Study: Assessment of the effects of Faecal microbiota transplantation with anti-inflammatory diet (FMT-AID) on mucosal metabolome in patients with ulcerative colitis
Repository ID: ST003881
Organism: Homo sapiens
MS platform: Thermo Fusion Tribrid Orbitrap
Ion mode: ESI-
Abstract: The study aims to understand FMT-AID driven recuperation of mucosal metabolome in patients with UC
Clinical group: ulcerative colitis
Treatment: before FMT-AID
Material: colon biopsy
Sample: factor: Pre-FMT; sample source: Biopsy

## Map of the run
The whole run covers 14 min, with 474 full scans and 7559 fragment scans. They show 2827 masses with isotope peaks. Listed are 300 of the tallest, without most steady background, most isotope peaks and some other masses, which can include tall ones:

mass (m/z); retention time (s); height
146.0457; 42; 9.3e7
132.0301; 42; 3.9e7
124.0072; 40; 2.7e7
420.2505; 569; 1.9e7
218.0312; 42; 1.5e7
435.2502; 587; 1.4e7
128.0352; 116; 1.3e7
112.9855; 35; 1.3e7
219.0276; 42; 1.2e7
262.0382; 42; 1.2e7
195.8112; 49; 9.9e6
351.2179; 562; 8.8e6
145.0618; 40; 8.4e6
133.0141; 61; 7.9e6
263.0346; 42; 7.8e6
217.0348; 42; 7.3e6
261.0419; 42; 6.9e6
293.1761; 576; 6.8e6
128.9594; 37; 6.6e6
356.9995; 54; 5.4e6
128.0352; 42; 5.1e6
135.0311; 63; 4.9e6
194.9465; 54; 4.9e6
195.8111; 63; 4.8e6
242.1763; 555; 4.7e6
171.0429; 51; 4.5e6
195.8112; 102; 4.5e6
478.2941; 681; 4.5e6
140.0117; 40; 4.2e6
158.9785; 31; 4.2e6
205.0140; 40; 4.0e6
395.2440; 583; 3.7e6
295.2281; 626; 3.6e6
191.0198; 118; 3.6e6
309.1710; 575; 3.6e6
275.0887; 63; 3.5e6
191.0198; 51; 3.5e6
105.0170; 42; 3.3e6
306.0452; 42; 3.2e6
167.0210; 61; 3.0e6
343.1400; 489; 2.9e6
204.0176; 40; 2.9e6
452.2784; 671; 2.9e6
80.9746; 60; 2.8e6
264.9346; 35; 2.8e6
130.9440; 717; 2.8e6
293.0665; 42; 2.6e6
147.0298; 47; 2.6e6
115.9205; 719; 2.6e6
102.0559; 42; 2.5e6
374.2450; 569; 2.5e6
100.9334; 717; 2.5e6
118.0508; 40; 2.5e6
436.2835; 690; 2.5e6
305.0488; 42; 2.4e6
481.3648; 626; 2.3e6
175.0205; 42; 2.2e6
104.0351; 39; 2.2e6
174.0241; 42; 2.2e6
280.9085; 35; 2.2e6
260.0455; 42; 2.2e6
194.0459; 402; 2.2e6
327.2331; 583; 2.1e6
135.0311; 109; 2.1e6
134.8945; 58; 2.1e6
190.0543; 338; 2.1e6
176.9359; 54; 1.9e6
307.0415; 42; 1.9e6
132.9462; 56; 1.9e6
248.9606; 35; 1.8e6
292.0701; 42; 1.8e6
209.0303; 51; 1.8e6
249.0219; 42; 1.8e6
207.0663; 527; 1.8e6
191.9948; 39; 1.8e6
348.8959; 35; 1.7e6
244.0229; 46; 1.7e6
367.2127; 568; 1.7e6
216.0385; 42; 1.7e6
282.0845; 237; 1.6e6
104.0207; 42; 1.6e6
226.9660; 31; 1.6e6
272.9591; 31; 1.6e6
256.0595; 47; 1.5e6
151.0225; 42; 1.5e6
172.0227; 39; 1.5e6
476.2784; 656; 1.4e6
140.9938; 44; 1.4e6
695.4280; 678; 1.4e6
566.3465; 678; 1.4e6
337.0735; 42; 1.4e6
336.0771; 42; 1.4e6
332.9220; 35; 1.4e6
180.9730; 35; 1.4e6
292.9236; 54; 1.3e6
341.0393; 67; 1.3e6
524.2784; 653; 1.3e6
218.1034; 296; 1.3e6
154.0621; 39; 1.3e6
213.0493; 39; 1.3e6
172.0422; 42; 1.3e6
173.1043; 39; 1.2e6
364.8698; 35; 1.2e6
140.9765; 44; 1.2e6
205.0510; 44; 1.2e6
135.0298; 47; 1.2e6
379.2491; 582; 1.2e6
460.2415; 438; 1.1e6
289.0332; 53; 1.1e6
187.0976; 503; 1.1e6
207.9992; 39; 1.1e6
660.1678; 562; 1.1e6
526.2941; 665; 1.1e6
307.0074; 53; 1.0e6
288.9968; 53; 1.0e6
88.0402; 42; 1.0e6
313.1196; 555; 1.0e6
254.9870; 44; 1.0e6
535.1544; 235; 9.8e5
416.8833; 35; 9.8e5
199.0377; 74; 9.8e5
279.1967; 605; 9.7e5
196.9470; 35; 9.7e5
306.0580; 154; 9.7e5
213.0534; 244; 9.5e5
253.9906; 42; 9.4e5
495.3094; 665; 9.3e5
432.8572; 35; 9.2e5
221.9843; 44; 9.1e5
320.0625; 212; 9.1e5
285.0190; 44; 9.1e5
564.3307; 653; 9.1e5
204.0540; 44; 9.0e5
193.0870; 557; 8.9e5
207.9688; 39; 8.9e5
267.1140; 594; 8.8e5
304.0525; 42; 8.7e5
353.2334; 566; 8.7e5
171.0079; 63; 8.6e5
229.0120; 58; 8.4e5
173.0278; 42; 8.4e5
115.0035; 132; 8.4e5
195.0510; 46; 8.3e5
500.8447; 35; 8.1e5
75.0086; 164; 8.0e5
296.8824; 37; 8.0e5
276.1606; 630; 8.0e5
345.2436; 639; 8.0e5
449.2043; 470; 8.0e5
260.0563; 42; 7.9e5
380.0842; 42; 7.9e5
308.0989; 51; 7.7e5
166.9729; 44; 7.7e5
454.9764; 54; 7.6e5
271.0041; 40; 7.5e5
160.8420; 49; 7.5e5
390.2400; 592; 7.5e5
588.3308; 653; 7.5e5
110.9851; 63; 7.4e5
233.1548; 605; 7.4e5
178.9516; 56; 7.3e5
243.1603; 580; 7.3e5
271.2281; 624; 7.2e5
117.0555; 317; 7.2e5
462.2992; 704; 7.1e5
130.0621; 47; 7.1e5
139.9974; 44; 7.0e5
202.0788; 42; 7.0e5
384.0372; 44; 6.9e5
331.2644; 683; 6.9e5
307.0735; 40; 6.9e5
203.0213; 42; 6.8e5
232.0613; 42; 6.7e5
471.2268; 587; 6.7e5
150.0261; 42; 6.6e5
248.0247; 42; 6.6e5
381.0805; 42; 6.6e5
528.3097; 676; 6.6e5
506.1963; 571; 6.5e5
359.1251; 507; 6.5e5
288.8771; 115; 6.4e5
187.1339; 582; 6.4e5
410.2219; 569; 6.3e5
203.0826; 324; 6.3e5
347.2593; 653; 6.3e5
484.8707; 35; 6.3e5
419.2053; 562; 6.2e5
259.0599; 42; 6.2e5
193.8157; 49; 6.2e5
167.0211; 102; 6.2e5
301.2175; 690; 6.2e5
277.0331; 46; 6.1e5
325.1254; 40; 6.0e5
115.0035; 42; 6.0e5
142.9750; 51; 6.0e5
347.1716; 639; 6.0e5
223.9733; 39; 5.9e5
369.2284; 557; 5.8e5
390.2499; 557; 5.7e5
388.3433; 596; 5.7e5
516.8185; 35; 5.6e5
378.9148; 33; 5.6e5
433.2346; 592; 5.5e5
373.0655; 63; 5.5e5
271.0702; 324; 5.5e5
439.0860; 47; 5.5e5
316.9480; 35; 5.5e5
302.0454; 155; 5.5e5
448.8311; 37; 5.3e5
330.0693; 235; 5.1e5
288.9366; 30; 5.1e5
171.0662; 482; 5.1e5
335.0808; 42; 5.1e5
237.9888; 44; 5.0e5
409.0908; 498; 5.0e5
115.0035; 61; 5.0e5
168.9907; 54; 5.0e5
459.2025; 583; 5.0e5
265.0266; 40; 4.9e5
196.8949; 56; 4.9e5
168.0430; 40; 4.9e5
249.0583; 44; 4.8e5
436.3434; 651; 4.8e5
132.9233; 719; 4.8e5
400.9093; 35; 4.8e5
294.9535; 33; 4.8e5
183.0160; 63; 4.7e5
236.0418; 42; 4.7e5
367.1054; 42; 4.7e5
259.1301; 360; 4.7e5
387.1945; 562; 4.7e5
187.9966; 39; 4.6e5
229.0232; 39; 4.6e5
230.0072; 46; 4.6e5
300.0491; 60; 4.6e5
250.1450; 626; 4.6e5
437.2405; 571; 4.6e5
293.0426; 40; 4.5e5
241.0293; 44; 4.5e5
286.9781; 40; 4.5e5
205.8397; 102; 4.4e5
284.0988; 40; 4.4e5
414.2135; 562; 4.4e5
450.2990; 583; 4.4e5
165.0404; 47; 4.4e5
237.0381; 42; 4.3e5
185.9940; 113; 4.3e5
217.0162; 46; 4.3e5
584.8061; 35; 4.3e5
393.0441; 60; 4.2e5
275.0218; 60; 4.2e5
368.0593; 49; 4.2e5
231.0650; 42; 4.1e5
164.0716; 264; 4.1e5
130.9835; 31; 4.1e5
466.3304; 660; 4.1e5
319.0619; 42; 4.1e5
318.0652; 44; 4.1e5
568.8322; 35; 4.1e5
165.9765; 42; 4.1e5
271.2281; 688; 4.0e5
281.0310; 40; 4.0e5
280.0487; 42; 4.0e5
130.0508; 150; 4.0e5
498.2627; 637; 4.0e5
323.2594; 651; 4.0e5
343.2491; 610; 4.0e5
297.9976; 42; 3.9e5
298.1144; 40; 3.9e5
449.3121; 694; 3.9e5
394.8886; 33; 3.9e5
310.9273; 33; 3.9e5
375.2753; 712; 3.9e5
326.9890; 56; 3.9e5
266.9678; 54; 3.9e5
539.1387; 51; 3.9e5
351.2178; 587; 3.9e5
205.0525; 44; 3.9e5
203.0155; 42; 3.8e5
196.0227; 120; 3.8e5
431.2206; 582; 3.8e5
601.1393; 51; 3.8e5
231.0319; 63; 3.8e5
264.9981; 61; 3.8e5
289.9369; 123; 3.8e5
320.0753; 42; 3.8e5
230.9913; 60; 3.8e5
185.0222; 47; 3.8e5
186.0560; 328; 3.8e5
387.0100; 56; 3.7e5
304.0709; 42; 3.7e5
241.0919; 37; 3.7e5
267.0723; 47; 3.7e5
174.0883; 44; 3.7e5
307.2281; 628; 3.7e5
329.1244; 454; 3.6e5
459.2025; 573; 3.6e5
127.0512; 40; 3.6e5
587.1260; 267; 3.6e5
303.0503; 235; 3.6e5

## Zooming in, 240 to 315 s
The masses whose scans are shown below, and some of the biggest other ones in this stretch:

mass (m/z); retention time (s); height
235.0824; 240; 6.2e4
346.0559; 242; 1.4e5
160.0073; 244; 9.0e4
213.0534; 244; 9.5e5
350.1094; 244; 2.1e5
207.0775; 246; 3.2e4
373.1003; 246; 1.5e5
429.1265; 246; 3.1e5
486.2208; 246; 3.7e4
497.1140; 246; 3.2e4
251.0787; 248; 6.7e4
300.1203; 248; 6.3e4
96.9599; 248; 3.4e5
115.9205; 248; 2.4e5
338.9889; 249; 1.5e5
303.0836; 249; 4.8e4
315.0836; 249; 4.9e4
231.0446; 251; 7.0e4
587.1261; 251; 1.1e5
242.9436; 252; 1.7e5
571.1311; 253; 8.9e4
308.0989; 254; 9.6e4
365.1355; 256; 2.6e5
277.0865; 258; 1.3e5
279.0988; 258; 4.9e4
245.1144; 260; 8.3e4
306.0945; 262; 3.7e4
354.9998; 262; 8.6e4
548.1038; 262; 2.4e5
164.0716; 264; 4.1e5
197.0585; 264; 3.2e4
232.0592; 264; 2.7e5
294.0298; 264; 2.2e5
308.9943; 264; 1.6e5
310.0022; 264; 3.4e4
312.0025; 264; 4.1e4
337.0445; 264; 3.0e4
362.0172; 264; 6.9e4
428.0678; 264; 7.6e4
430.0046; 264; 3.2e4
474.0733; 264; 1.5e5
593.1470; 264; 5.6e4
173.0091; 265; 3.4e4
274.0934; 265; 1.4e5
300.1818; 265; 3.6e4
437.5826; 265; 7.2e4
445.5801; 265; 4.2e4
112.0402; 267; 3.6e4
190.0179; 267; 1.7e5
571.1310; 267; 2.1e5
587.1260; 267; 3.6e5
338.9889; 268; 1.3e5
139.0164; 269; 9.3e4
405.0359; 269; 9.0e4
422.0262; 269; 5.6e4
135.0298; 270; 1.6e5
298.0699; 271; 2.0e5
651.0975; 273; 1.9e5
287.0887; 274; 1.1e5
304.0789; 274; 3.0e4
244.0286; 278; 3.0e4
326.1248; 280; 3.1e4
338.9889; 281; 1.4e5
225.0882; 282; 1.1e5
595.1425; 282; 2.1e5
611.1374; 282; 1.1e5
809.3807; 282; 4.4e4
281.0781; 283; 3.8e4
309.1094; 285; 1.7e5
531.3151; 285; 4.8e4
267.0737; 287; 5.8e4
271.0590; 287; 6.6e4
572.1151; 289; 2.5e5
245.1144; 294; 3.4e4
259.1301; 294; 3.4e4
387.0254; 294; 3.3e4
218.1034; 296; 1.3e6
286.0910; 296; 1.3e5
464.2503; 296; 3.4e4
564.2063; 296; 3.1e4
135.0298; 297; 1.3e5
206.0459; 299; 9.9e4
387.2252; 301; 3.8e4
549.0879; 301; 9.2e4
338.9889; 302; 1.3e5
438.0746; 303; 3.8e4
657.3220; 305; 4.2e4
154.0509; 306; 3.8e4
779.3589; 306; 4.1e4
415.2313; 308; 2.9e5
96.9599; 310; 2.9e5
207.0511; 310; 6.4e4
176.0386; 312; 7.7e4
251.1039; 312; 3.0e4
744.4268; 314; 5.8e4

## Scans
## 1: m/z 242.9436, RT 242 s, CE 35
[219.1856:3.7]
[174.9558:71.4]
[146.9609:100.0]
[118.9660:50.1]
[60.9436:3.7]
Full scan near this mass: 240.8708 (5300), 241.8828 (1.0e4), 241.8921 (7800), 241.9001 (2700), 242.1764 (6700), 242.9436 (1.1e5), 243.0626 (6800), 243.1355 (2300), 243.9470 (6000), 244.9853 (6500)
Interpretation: Likely inorganic or metal-containing ion. A better scan would help confirm this.

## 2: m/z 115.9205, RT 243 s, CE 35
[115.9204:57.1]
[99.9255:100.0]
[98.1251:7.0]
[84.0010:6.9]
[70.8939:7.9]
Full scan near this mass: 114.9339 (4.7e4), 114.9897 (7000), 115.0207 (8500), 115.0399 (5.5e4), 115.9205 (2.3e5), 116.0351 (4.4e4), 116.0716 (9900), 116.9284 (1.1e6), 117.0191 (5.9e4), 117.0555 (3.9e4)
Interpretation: Likely inorganic or metal-containing ion.

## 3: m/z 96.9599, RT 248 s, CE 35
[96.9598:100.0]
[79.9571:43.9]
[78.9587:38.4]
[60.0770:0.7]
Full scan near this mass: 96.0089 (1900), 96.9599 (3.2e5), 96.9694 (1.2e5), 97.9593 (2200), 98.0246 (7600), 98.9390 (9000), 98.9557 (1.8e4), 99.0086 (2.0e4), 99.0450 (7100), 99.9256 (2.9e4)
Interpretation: Ion formula HO4S-; adduct and structure open. May be an in-source fragment.

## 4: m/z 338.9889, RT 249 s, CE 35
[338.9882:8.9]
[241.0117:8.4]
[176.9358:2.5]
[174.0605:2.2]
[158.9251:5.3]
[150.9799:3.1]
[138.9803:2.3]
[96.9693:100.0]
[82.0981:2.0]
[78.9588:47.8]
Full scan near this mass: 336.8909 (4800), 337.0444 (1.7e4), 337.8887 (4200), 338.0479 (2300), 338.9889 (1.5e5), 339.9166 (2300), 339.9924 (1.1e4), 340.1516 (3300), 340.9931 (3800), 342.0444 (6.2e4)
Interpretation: Likely formula C6H14O12P2 ([M-H]-, ion C6H13O12P2-). Class: Organooxygen compounds.
Peak assignments:
338.9882 precursor
241.0117 C6H10O8P- loss of H3PO4
96.9693 H2O4P-
78.9588 O3P-

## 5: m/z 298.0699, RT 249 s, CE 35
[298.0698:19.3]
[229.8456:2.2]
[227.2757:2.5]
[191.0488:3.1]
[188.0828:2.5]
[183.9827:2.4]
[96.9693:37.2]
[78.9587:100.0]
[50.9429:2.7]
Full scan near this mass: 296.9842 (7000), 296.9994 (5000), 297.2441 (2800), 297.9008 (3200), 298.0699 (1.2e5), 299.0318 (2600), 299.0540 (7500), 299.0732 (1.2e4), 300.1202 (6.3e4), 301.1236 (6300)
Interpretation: Ion formula C9H17NO8P-; adduct and structure open.
Peak assignments:
298.0698 precursor
96.9693 H2O4P-
78.9587 O3P-

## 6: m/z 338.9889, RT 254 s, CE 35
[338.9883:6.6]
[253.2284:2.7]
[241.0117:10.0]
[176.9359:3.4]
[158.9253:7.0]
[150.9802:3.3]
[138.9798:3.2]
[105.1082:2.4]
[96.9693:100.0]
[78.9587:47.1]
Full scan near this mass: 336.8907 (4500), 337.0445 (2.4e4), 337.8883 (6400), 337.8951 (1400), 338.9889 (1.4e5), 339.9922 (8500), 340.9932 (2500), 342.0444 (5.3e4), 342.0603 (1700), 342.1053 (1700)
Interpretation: Likely formula C6H14O12P2 ([M-H]-, ion C6H13O12P2-). Class: Organooxygen compounds.
Peak assignments:
338.9883 precursor
241.0117 C6H10O8P- loss of H3PO4
96.9693 H2O4P-
78.9587 O3P-

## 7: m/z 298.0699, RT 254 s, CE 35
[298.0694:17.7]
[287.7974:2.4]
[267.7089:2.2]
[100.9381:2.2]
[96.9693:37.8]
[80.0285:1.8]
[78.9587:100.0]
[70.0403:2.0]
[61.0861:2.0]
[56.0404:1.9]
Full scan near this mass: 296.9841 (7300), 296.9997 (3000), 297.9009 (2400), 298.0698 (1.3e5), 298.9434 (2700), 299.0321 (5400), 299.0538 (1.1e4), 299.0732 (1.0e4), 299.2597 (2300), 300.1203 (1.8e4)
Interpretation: Ion formula C9H17NO8P-; adduct and structure open.
Peak assignments:
298.0694 precursor
96.9693 H2O4P-
78.9587 O3P-

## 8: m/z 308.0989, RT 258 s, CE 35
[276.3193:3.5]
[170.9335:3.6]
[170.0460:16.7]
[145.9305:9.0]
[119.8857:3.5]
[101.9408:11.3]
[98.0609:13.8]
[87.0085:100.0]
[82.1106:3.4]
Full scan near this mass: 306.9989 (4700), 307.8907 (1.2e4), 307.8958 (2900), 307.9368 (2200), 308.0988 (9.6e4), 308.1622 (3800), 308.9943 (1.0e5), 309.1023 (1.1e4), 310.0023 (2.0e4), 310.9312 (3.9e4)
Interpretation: Likely formula C11H19NO9 ([M-H]-, ion C11H18NO9-). Class: Organooxygen compounds.
Peak assignments:
170.0460 C7H8NO4- loss of C4H10O5
98.0609 C5H8NO-
87.0085 C3H3O3-

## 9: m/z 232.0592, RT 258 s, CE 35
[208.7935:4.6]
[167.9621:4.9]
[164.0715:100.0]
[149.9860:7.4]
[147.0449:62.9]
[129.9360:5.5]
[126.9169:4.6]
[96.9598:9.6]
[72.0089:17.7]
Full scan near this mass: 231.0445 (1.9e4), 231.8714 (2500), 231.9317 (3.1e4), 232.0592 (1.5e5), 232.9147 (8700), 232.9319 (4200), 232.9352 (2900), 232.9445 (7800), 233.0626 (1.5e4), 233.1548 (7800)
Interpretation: C9H11NO2, seen as [M-H+HCOONa]-; assigned to Phenylalanine, NC(Cc1ccccc1)C(=O)O. Class: Carboxylic acids and derivatives. This ion alone may not settle the call.
Peak assignments:
164.0715 C9H10NO2- loss of CHNaO2
147.0449 C9H7O2- loss of CH4NNaO2
72.0089 C2H2NO2- loss of C8H9NaO2

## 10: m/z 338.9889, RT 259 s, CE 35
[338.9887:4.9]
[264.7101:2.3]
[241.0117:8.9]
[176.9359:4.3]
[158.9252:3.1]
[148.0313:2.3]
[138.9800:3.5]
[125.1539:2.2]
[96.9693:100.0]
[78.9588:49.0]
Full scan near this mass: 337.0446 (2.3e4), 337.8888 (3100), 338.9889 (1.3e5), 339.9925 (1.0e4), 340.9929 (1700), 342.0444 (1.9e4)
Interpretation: Likely formula C6H14O12P2 ([M-H]-, ion C6H13O12P2-). Class: Organooxygen compounds.
Peak assignments:
338.9887 precursor
241.0117 C6H10O8P- loss of H3PO4
96.9693 H2O4P-
78.9588 O3P-

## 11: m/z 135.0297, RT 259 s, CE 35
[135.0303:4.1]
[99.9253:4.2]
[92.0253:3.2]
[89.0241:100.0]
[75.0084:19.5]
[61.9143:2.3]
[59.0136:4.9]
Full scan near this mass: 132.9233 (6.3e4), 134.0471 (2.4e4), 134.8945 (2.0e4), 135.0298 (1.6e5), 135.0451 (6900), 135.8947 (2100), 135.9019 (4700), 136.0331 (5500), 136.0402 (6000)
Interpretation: Ion formula C4H7O5-; adduct and structure open. May be an in-source fragment.
Peak assignments:
135.0303 precursor
89.0241 C3H5O3- loss of CH2O2
75.0084 C2H3O3- loss of C2H4O2
59.0136 C2H3O2- loss of C2H4O3

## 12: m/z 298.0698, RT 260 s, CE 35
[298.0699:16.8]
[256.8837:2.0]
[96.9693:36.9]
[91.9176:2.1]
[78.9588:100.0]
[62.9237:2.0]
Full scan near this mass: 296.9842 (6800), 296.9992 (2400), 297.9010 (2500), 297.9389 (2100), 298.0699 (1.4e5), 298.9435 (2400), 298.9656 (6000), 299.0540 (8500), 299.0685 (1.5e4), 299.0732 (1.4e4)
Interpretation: Ion formula C9H17NO8P-; adduct and structure open.
Peak assignments:
298.0699 precursor
96.9693 H2O4P-
78.9588 O3P-

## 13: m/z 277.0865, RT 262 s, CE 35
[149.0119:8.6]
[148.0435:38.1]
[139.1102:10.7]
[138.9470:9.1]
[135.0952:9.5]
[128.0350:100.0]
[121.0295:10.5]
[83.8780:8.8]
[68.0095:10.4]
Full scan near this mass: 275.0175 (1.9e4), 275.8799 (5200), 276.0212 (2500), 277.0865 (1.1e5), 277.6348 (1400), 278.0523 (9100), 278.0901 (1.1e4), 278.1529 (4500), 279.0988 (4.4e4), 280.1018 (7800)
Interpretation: Ion formula C10H17N2O5S-; adduct and structure open. Class: Carboxylic acids and derivatives.
Peak assignments:
148.0435 C5H10NO2S- loss of C5H7NO3
128.0350 C5H6NO3- loss of C5H11NO2S
121.0295 C7H5O2-

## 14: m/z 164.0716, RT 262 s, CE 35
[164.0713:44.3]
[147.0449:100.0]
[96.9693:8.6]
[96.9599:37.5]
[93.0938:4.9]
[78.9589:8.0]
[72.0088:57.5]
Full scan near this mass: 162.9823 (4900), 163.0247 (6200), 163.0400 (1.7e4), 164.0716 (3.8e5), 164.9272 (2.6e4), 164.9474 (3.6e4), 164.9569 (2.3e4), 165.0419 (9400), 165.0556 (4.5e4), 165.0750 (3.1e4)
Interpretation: Comes out with scan 9, and together they fit one molecule, C9H11NO2, as [M-H+HCOONa]- there and [M-H]- here. [M-H]-, C9H11NO2, NC(Cc1ccccc1)C(=O)O, Phenylalanine [level 2]. Belongs to Organic acids and derivatives > Carboxylic acids and derivatives.
Peak assignments:
164.0713 precursor
147.0449 C9H7O2- loss of NH3
72.0088 C2H2NO2- loss of C7H8

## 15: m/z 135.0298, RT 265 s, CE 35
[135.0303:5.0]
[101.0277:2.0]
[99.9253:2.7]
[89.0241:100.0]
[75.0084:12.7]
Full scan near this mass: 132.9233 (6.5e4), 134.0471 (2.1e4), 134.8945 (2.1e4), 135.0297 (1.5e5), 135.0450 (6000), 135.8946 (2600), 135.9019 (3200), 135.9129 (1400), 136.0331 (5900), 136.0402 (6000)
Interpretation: Ion formula C4H7O5-; adduct and structure open. May be an in-source fragment.
Peak assignments:
135.0303 precursor
89.0241 C3H5O3- loss of CH2O2
75.0084 C2H3O3- loss of C2H4O2

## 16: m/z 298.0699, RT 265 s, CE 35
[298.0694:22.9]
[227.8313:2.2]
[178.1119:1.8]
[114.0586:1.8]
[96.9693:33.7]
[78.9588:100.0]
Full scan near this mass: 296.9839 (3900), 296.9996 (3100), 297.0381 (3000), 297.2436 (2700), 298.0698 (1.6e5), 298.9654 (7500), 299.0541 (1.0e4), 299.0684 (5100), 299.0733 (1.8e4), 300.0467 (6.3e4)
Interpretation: Ion formula C9H17NO8P-; adduct and structure open. Class: Carboxylic acids and derivatives.
Peak assignments:
298.0694 precursor
96.9693 H2O4P-
78.9588 O3P-

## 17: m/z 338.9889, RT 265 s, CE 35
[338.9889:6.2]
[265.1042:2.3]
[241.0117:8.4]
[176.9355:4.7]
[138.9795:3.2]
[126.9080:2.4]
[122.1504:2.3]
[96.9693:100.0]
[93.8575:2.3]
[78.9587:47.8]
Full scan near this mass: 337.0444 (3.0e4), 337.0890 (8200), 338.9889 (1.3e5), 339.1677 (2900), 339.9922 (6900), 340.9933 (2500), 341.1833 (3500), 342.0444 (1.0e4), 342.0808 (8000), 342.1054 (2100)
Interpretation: Likely formula C6H14O12P2 ([M-H]-, ion C6H13O12P2-). Class: Organooxygen compounds.
Peak assignments:
338.9889 precursor
241.0117 C6H10O8P- loss of H3PO4
96.9693 H2O4P-
78.9587 O3P-

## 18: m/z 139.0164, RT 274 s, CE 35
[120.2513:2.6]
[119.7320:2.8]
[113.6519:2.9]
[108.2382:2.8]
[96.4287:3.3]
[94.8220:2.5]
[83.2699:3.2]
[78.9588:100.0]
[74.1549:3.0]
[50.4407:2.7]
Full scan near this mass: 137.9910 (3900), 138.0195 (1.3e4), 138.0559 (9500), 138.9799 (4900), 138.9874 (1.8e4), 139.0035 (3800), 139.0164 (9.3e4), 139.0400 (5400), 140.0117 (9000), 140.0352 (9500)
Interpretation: Likely formula C3H9O4P ([M-H]-, ion C3H8O4P-). A better scan would help confirm this.
Structure candidates for C3H9O4P [M-H]-, most likely first:
Isopropyl dihydrogen phosphate, CC(C)OP(=O)(O)O 32%
other 68%
Peak assignments:
78.9588 O3P- loss of C3H8O

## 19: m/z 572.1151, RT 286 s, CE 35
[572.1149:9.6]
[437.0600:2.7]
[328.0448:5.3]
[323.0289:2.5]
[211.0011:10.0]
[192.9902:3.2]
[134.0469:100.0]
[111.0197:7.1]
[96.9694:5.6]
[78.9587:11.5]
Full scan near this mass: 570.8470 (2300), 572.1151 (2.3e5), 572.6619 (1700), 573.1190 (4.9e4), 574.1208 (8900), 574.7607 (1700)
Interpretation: Likely formula C19H24N7O12P ([M-H]-, ion C19H23N7O12P-).
Structure candidates for C19H24N7O12P [M-H]-, most likely first:
Nc1ncnc2c1ncn2C1OC(CO)C(OP(=O)(O)OCC2OC(n3ccc(=O)[nH]c3=O)C(O)C2O)C1O 48%
Uridylyladenosine, Nc1ncnc2c1ncn2C1OC(COP(=O)(O)OC2C(CO)OC(n3ccc(=O)[nH]c3=O)C2O)C(O)C1O 15%
Nc1ncnc2c1ncn2C1OC(CO)C(O)C1OP(=O)(O)OCC1OC(n2ccc(=O)[nH]c2=O)C(O)C1O 7%
Nc1ncnc2c1ncn2C1OC(COP(=O)(O)OC2C(O)C(CO)OC2n2ccc(O)nc2=O)C(O)C1O 5%
other 25%
Peak assignments:
572.1149 precursor
211.0011 C5H8O7P-
134.0469 C5H4N5-
111.0197 C4H3N2O2-
96.9694 H2O4P-
78.9587 O3P-

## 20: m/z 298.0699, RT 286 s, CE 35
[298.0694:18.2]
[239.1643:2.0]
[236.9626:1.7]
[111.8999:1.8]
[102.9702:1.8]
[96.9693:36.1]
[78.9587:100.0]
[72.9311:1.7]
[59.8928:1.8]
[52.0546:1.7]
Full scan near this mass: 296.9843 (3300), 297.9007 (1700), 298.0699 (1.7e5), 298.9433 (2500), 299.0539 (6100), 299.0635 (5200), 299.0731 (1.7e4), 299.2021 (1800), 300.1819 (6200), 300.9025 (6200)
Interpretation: Ion formula C9H17NO8P-; adduct and structure open.
Peak assignments:
298.0694 precursor
96.9693 H2O4P-
78.9587 O3P-

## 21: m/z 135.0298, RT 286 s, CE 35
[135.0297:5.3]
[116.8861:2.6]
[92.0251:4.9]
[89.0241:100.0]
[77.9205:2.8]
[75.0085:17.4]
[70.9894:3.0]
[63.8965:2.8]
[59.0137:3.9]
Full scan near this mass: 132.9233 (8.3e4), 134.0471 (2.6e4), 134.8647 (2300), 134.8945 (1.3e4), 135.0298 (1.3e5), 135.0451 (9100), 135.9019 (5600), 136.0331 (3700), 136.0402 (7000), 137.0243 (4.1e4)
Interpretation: Ion formula C4H7O5-; adduct and structure open. May be an in-source fragment.
Peak assignments:
135.0297 precursor
89.0241 C3H5O3- loss of CH2O2
75.0085 C2H3O3- loss of C2H4O2

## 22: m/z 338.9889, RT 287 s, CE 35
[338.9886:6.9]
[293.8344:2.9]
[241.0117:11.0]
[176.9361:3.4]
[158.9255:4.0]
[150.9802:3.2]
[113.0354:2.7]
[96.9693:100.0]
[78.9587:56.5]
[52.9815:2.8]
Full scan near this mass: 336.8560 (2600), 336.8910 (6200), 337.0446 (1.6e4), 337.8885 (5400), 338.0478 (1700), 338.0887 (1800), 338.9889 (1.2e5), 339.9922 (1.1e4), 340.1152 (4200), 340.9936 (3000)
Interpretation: Likely formula C6H14O12P2 ([M-H]-, ion C6H13O12P2-). Class: Organooxygen compounds.
Peak assignments:
338.9886 precursor
241.0117 C6H10O8P- loss of H3PO4
96.9693 H2O4P-
78.9587 O3P-

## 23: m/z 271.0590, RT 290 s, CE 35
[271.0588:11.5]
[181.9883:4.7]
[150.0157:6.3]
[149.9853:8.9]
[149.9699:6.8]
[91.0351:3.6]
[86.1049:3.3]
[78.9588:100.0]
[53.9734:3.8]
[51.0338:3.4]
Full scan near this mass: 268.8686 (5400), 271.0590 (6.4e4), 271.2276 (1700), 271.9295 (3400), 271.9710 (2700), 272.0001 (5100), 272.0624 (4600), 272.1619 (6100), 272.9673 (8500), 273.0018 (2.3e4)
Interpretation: Candidate ion formulas, none certain: C8H16O8P- 0.55.

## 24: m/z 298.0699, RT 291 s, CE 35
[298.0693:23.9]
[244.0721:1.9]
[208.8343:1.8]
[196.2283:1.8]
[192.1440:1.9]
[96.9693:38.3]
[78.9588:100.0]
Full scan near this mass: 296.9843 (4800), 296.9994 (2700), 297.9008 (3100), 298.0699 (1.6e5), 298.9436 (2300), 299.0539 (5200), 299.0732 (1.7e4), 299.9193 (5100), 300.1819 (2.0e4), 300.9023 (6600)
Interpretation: Ion formula C9H17NO8P-; adduct and structure open.
Peak assignments:
298.0693 precursor
96.9693 H2O4P-
78.9588 O3P-

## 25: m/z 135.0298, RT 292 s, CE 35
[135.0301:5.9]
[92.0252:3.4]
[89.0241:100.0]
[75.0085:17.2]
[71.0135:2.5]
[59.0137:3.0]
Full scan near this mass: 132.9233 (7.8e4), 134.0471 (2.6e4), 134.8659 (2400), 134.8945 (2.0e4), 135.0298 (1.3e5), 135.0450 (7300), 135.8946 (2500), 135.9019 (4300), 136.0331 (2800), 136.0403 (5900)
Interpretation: Ion formula C4H7O5-; adduct and structure open. May be an in-source fragment.
Peak assignments:
135.0301 precursor
89.0241 C3H5O3- loss of CH2O2
75.0085 C2H3O3- loss of C2H4O2

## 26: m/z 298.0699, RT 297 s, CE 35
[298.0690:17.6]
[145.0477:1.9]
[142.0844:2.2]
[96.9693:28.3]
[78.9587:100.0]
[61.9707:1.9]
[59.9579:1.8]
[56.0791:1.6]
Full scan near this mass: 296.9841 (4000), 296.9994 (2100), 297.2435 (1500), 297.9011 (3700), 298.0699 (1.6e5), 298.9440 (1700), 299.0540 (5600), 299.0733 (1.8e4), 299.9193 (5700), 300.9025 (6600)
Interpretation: Ion formula C9H17NO8P-; adduct and structure open.
Peak assignments:
298.0690 precursor
96.9693 H2O4P-
78.9587 O3P-

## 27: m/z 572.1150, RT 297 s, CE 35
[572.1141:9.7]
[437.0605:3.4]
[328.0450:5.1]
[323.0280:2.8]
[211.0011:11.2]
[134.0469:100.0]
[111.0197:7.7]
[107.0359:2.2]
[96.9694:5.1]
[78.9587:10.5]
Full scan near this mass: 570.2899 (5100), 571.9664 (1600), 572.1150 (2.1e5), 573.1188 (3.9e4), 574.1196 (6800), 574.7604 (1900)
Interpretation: Likely formula C19H24N7O12P ([M-H]-, ion C19H23N7O12P-).
Structure candidates for C19H24N7O12P [M-H]-, most likely first:
Nc1ncnc2c1ncn2C1OC(CO)C(OP(=O)(O)OCC2OC(n3ccc(=O)[nH]c3=O)C(O)C2O)C1O 48%
Uridylyladenosine, Nc1ncnc2c1ncn2C1OC(COP(=O)(O)OC2C(CO)OC(n3ccc(=O)[nH]c3=O)C2O)C(O)C1O 15%
Nc1ncnc2c1ncn2C1OC(CO)C(O)C1OP(=O)(O)OCC1OC(n2ccc(=O)[nH]c2=O)C(O)C1O 7%
Nc1ncnc2c1ncn2C1OC(COP(=O)(O)OC2C(O)C(CO)OC2n2ccc(O)nc2=O)C(O)C1O 5%
other 25%
Peak assignments:
572.1141 precursor
211.0011 C5H8O7P-
134.0469 C5H4N5-
111.0197 C4H3N2O2-
96.9694 H2O4P-
78.9587 O3P-

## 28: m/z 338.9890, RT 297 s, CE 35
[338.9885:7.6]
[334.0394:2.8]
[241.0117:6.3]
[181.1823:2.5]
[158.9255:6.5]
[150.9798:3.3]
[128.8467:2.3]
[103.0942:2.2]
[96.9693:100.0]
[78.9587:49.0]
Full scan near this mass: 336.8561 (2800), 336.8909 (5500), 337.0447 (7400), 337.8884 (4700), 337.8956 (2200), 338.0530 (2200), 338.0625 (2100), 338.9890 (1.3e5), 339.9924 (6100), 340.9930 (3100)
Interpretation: Likely formula C6H14O12P2 ([M-H]-, ion C6H13O12P2-). Class: Organooxygen compounds.
Peak assignments:
338.9885 precursor
241.0117 C6H10O8P- loss of H3PO4
96.9693 H2O4P-
78.9587 O3P-

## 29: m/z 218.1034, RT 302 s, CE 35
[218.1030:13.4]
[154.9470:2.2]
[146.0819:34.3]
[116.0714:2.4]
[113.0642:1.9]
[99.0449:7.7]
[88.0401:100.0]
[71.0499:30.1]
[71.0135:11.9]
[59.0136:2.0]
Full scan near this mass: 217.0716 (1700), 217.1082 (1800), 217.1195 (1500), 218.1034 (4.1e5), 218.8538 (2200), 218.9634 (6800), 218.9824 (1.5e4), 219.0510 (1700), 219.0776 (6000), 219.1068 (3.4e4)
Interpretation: [M-H]- of pantothenic acid (C9H17NO5); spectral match. CC(C)(CO)C(O)C(=O)NCCC(=O)O. Class: Organooxygen compounds.
Peak assignments:
218.1030 precursor
146.0819 C6H12NO3- loss of C3H4O2
116.0714 C5H10NO2- loss of C4H6O3
99.0449 C5H7O2- loss of C4H9NO3
88.0401 C3H6NO2- loss of C6H10O3
71.0499 C4H7O- loss of C5H9NO4
71.0135 C3H3O2- loss of C6H13NO3
59.0136 C2H3O2- acetate or sugar cross-ring ion

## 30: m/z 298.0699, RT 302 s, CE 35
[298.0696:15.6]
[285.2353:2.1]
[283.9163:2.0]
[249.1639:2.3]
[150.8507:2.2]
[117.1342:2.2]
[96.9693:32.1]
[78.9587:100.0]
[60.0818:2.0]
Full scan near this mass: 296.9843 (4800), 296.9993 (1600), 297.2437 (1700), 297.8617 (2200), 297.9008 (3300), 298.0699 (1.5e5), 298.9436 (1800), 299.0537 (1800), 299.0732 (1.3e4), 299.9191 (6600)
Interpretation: Ion formula C9H17NO8P-; adduct and structure open.
Peak assignments:
298.0696 precursor
96.9693 H2O4P-
78.9587 O3P-

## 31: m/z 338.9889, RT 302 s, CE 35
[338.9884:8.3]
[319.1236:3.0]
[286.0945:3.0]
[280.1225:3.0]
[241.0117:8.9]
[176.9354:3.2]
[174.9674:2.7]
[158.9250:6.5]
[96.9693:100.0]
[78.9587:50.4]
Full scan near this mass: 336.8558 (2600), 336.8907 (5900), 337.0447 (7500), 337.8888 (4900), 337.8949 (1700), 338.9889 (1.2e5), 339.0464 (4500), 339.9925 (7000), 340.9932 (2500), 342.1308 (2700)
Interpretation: Neutral formula C6H14O12P2 ([M-H]-); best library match Fosfructose, SMILES O=P(O)(O)OCC1OC(O)(COP(=O)(O)O)C(O)C1O. Ambiguous: Fructose 1,6-biphosphate (O=C(C(O)COP(=O)(O)O)C(O)C(O)COP(=O)(O)O) fits too. Belongs to Organic oxygen compounds > Organooxygen compounds.
Peak assignments:
338.9884 precursor
241.0117 C6H10O8P- loss of H3PO4
96.9693 H2O4P-
78.9587 O3P-

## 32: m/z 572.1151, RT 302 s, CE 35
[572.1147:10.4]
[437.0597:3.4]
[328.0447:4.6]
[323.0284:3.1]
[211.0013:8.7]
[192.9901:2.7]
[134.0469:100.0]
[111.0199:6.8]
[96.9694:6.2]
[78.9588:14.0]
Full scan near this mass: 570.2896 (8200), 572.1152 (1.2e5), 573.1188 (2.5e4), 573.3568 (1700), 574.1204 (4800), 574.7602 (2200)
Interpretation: Likely formula C19H24N7O12P ([M-H]-, ion C19H23N7O12P-).
Structure candidates for C19H24N7O12P [M-H]-, most likely first:
Nc1ncnc2c1ncn2C1OC(CO)C(OP(=O)(O)OCC2OC(n3ccc(=O)[nH]c3=O)C(O)C2O)C1O 48%
Uridylyladenosine, Nc1ncnc2c1ncn2C1OC(COP(=O)(O)OC2C(CO)OC(n3ccc(=O)[nH]c3=O)C2O)C(O)C1O 15%
Nc1ncnc2c1ncn2C1OC(CO)C(O)C1OP(=O)(O)OCC1OC(n2ccc(=O)[nH]c2=O)C(O)C1O 7%
Nc1ncnc2c1ncn2C1OC(COP(=O)(O)OC2C(O)C(CO)OC2n2ccc(O)nc2=O)C(O)C1O 5%
other 25%
Peak assignments:
572.1147 precursor
134.0469 C5H4N5-
111.0199 C4H3N2O2-
96.9694 H2O4P-
78.9588 O3P-

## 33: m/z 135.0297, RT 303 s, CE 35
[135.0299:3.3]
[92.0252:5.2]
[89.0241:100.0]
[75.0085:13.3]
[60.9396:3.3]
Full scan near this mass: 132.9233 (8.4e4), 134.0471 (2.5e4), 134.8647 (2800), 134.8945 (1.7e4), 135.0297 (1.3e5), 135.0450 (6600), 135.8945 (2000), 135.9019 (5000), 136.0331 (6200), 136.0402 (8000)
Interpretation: Ion formula C4H7O5-; adduct and structure open.
Peak assignments:
135.0299 precursor
89.0241 C3H5O3- loss of CH2O2
75.0085 C2H3O3- loss of C2H4O2

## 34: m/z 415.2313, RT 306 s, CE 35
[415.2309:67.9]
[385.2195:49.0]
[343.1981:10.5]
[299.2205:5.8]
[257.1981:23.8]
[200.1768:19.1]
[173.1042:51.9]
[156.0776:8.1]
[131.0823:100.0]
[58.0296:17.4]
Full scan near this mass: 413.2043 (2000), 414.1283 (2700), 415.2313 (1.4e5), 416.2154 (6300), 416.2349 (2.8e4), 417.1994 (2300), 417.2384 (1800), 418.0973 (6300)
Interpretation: Likely formula C17H32N6O6 ([M-H]-, ion C17H31N6O6-). Class: Polypeptides.
Peak assignments:
415.2309 precursor
385.2195 C16H29N6O5- loss of CH2O
343.1981 C15H27N4O5- loss of C2H4N2O
257.1981 C12H25N4O2- loss of C5H6N2O4
200.1768 C10H22N3O-
173.1042 C6H13N4O2-
156.0776 C6H10N3O2-
131.0823 C5H11N2O2-
58.0296 C2H4NO-

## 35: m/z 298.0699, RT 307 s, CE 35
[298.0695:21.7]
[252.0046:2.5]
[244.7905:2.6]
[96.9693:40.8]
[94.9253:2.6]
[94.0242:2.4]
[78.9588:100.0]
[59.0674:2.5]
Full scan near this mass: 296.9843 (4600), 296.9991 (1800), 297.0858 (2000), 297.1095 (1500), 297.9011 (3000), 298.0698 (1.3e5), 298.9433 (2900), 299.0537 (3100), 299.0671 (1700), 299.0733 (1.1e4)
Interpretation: Ion formula C9H17NO8P-; adduct and structure open.
Peak assignments:
298.0695 precursor
96.9693 H2O4P-
78.9588 O3P-

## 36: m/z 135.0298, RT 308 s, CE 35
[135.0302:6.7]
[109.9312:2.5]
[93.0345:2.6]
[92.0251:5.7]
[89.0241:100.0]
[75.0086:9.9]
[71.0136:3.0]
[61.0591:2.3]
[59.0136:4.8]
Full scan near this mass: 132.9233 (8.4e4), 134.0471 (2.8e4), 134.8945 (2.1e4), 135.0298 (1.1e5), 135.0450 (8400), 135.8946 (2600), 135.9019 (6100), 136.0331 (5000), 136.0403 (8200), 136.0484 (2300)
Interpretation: Ion formula C4H7O5-; adduct and structure open.
Peak assignments:
135.0302 precursor
89.0241 C3H5O3- loss of CH2O2
75.0086 C2H3O3- loss of C2H4O2
59.0136 C2H3O2- loss of C2H4O3

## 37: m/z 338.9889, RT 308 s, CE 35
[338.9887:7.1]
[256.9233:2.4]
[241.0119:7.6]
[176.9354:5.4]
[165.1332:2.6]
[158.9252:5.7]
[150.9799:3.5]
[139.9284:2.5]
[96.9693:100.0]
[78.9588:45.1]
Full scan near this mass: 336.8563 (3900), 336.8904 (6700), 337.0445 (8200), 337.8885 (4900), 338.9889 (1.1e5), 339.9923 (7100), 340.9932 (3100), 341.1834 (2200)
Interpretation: Likely formula C6H14O12P2 ([M-H]-, ion C6H13O12P2-). Class: Organooxygen compounds.
Peak assignments:
338.9887 precursor
241.0119 C6H10O8P- loss of H3PO4
96.9693 H2O4P-
78.9588 O3P-

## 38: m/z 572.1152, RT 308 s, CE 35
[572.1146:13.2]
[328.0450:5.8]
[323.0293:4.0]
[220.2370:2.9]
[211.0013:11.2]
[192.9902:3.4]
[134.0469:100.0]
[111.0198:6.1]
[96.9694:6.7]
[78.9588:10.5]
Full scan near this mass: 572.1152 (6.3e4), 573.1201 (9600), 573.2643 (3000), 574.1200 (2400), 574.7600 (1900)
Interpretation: Likely formula C19H24N7O12P ([M-H]-, ion C19H23N7O12P-).
Structure candidates for C19H24N7O12P [M-H]-, most likely first:
Nc1ncnc2c1ncn2C1OC(CO)C(OP(=O)(O)OCC2OC(n3ccc(=O)[nH]c3=O)C(O)C2O)C1O 48%
Uridylyladenosine, Nc1ncnc2c1ncn2C1OC(COP(=O)(O)OC2C(CO)OC(n3ccc(=O)[nH]c3=O)C2O)C(O)C1O 15%
Nc1ncnc2c1ncn2C1OC(CO)C(O)C1OP(=O)(O)OCC1OC(n2ccc(=O)[nH]c2=O)C(O)C1O 7%
Nc1ncnc2c1ncn2C1OC(COP(=O)(O)OC2C(O)C(CO)OC2n2ccc(O)nc2=O)C(O)C1O 5%
other 25%
Peak assignments:
572.1146 precursor
134.0469 C5H4N5-
111.0198 C4H3N2O2-
96.9694 H2O4P-
78.9588 O3P-

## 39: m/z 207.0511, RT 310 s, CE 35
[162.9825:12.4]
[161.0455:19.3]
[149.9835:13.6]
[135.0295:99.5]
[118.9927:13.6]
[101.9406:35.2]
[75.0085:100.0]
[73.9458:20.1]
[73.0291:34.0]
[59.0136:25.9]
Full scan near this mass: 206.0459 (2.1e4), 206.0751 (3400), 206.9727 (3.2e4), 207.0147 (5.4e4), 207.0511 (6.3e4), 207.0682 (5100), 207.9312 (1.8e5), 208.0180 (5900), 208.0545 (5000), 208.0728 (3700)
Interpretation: Ion formula C7H11O7-; adduct and structure open.
Peak assignments:
161.0455 C6H9O5- loss of CH2O2
135.0295 C4H7O5- loss of C3H4O2
75.0085 C2H3O3- loss of C5H8O4
73.0291 C3H5O2- loss of C4H6O5
59.0136 C2H3O2- loss of C5H8O5

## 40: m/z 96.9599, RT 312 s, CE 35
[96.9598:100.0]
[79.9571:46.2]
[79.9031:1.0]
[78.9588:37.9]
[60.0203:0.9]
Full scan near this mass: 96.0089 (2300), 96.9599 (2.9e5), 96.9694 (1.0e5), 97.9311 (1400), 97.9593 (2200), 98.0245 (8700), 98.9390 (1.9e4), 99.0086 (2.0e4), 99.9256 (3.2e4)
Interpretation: Ion formula HO4S-; adduct and structure open. May be an in-source fragment.

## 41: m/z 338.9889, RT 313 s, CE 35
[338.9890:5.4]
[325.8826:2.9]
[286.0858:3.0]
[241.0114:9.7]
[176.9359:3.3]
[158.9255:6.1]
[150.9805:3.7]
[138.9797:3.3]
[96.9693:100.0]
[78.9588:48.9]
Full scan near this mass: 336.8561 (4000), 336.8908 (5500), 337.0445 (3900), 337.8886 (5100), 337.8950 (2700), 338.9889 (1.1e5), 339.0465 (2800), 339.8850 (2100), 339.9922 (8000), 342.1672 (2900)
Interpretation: Likely formula C6H14O12P2 ([M-H]-, ion C6H13O12P2-). Class: Organooxygen compounds.
Peak assignments:
338.9890 precursor
241.0114 C6H10O8P- loss of H3PO4
96.9693 H2O4P-
78.9588 O3P-

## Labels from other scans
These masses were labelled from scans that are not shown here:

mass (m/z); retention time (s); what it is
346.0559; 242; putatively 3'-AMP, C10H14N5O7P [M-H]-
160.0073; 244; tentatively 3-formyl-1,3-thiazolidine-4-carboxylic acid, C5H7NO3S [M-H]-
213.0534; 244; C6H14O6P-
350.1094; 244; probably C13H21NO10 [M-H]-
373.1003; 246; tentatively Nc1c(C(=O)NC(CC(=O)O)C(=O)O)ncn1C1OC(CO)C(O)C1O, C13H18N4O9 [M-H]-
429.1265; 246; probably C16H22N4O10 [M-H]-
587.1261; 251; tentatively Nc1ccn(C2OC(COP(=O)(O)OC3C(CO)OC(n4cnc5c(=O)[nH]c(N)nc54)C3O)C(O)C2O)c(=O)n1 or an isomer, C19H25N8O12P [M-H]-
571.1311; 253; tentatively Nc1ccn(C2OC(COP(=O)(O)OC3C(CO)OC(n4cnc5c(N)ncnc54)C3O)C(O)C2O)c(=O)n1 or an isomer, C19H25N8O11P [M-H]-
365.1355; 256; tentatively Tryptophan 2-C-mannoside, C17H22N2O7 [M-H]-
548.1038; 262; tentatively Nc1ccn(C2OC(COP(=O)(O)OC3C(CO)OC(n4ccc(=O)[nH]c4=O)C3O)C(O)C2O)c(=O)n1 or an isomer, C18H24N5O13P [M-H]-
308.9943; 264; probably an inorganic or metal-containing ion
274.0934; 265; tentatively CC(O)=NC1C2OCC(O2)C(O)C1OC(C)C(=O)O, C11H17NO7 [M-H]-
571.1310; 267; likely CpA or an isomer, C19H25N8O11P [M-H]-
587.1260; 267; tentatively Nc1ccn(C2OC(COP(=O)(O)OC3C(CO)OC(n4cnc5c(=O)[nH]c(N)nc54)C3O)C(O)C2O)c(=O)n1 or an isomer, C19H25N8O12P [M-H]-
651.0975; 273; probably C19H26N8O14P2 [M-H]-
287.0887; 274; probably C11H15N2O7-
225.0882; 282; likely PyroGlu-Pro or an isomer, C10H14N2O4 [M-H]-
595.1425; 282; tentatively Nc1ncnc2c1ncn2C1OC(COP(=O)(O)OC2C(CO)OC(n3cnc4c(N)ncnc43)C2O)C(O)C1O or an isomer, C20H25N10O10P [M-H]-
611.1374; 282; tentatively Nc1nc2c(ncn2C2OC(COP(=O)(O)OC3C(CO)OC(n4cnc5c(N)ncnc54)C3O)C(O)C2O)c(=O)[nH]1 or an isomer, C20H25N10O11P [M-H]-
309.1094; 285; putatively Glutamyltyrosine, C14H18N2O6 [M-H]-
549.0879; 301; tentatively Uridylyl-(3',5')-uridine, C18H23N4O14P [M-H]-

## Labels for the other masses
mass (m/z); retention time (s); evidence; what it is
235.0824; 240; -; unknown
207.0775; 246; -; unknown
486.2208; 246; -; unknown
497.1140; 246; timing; probably [M-H+HCOONa]- of the molecule that gives 429.1265 (C16H22N4O10)
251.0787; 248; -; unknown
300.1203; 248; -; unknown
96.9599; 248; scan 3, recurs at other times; probably HO4S- (perhaps background, or a peak's tail)
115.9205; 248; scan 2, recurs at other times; probably an inorganic or metal-containing ion (perhaps background, or a peak's tail)
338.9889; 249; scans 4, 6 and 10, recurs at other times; probably C6H14O12P2 [M-H]- (perhaps background, or a peak's tail)
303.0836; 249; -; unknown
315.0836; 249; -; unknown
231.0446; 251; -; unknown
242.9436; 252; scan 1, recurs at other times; probably an inorganic or metal-containing ion (perhaps background, or a peak's tail)
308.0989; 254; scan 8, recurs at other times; probably C11H19NO9 [M-H]- (perhaps background, or a peak's tail)
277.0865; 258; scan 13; C10H17N2O5S-
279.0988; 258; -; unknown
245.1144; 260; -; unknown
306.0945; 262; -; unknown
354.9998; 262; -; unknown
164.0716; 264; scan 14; putatively Phenylalanine, C9H11NO2 [M-H]-
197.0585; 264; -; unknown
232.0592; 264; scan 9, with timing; probably [M-H+HCOONa]- of the molecule that gives 164.0716 (putatively Phenylalanine)
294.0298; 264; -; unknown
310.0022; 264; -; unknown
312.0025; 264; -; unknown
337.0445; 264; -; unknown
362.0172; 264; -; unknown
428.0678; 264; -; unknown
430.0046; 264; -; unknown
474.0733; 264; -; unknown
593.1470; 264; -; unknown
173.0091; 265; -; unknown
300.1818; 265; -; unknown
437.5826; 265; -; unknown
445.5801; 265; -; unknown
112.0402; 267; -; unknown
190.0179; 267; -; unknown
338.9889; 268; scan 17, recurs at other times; probably C6H14O12P2 [M-H]- (perhaps background, or a peak's tail)
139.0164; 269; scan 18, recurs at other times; probably C3H9O4P [M-H]- (perhaps background, or a peak's tail)
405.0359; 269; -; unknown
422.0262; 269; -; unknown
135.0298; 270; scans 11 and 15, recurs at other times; C4H7O5- (perhaps background, or a peak's tail)
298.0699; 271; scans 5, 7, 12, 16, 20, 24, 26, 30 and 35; C9H17NO8P-
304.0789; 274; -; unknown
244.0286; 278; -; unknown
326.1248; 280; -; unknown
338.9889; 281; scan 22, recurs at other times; probably C6H14O12P2 [M-H]- (perhaps background, or a peak's tail)
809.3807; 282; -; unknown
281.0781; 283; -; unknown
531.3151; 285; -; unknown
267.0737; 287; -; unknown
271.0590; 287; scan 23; unknown
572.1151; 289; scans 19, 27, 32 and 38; probably C19H24N7O12P [M-H]-
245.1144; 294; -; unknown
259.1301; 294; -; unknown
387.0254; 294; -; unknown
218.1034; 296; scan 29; putatively pantothenic acid, C9H17NO5 [M-H]-
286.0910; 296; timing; probably [M-H+HCOONa]- of the molecule that gives 218.1034 (putatively pantothenic acid)
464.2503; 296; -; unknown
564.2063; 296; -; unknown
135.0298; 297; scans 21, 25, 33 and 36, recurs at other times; C4H7O5- (perhaps background, or a peak's tail)
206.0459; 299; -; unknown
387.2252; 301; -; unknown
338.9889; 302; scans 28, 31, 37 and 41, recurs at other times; putatively Fosfructose or an isomer, C6H14O12P2 [M-H]- (perhaps background, or a peak's tail)
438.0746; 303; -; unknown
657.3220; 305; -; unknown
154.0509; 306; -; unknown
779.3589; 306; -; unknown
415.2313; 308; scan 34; probably C17H32N6O6 [M-H]-
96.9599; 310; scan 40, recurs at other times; probably HO4S- (perhaps background, or a peak's tail)
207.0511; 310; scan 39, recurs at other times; C7H11O7- (perhaps background, or a peak's tail)
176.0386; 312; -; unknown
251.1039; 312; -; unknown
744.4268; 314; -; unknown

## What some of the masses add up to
- At 246 s, 2 masses probably come from one molecule, C16H22N4O10: 429.1265 [M-H]- and 497.1140 [M-H+HCOONa]-.
- At 264 s, 2 masses probably come from one molecule, putatively Phenylalanine (C9H11NO2): 164.0716 [M-H]- and 232.0592 [M-H+HCOONa]-.
- At 296 s, 2 masses probably come from one molecule, putatively pantothenic acid (C9H17NO5): 218.1034 [M-H]- and 286.0910 [M-H+HCOONa]-.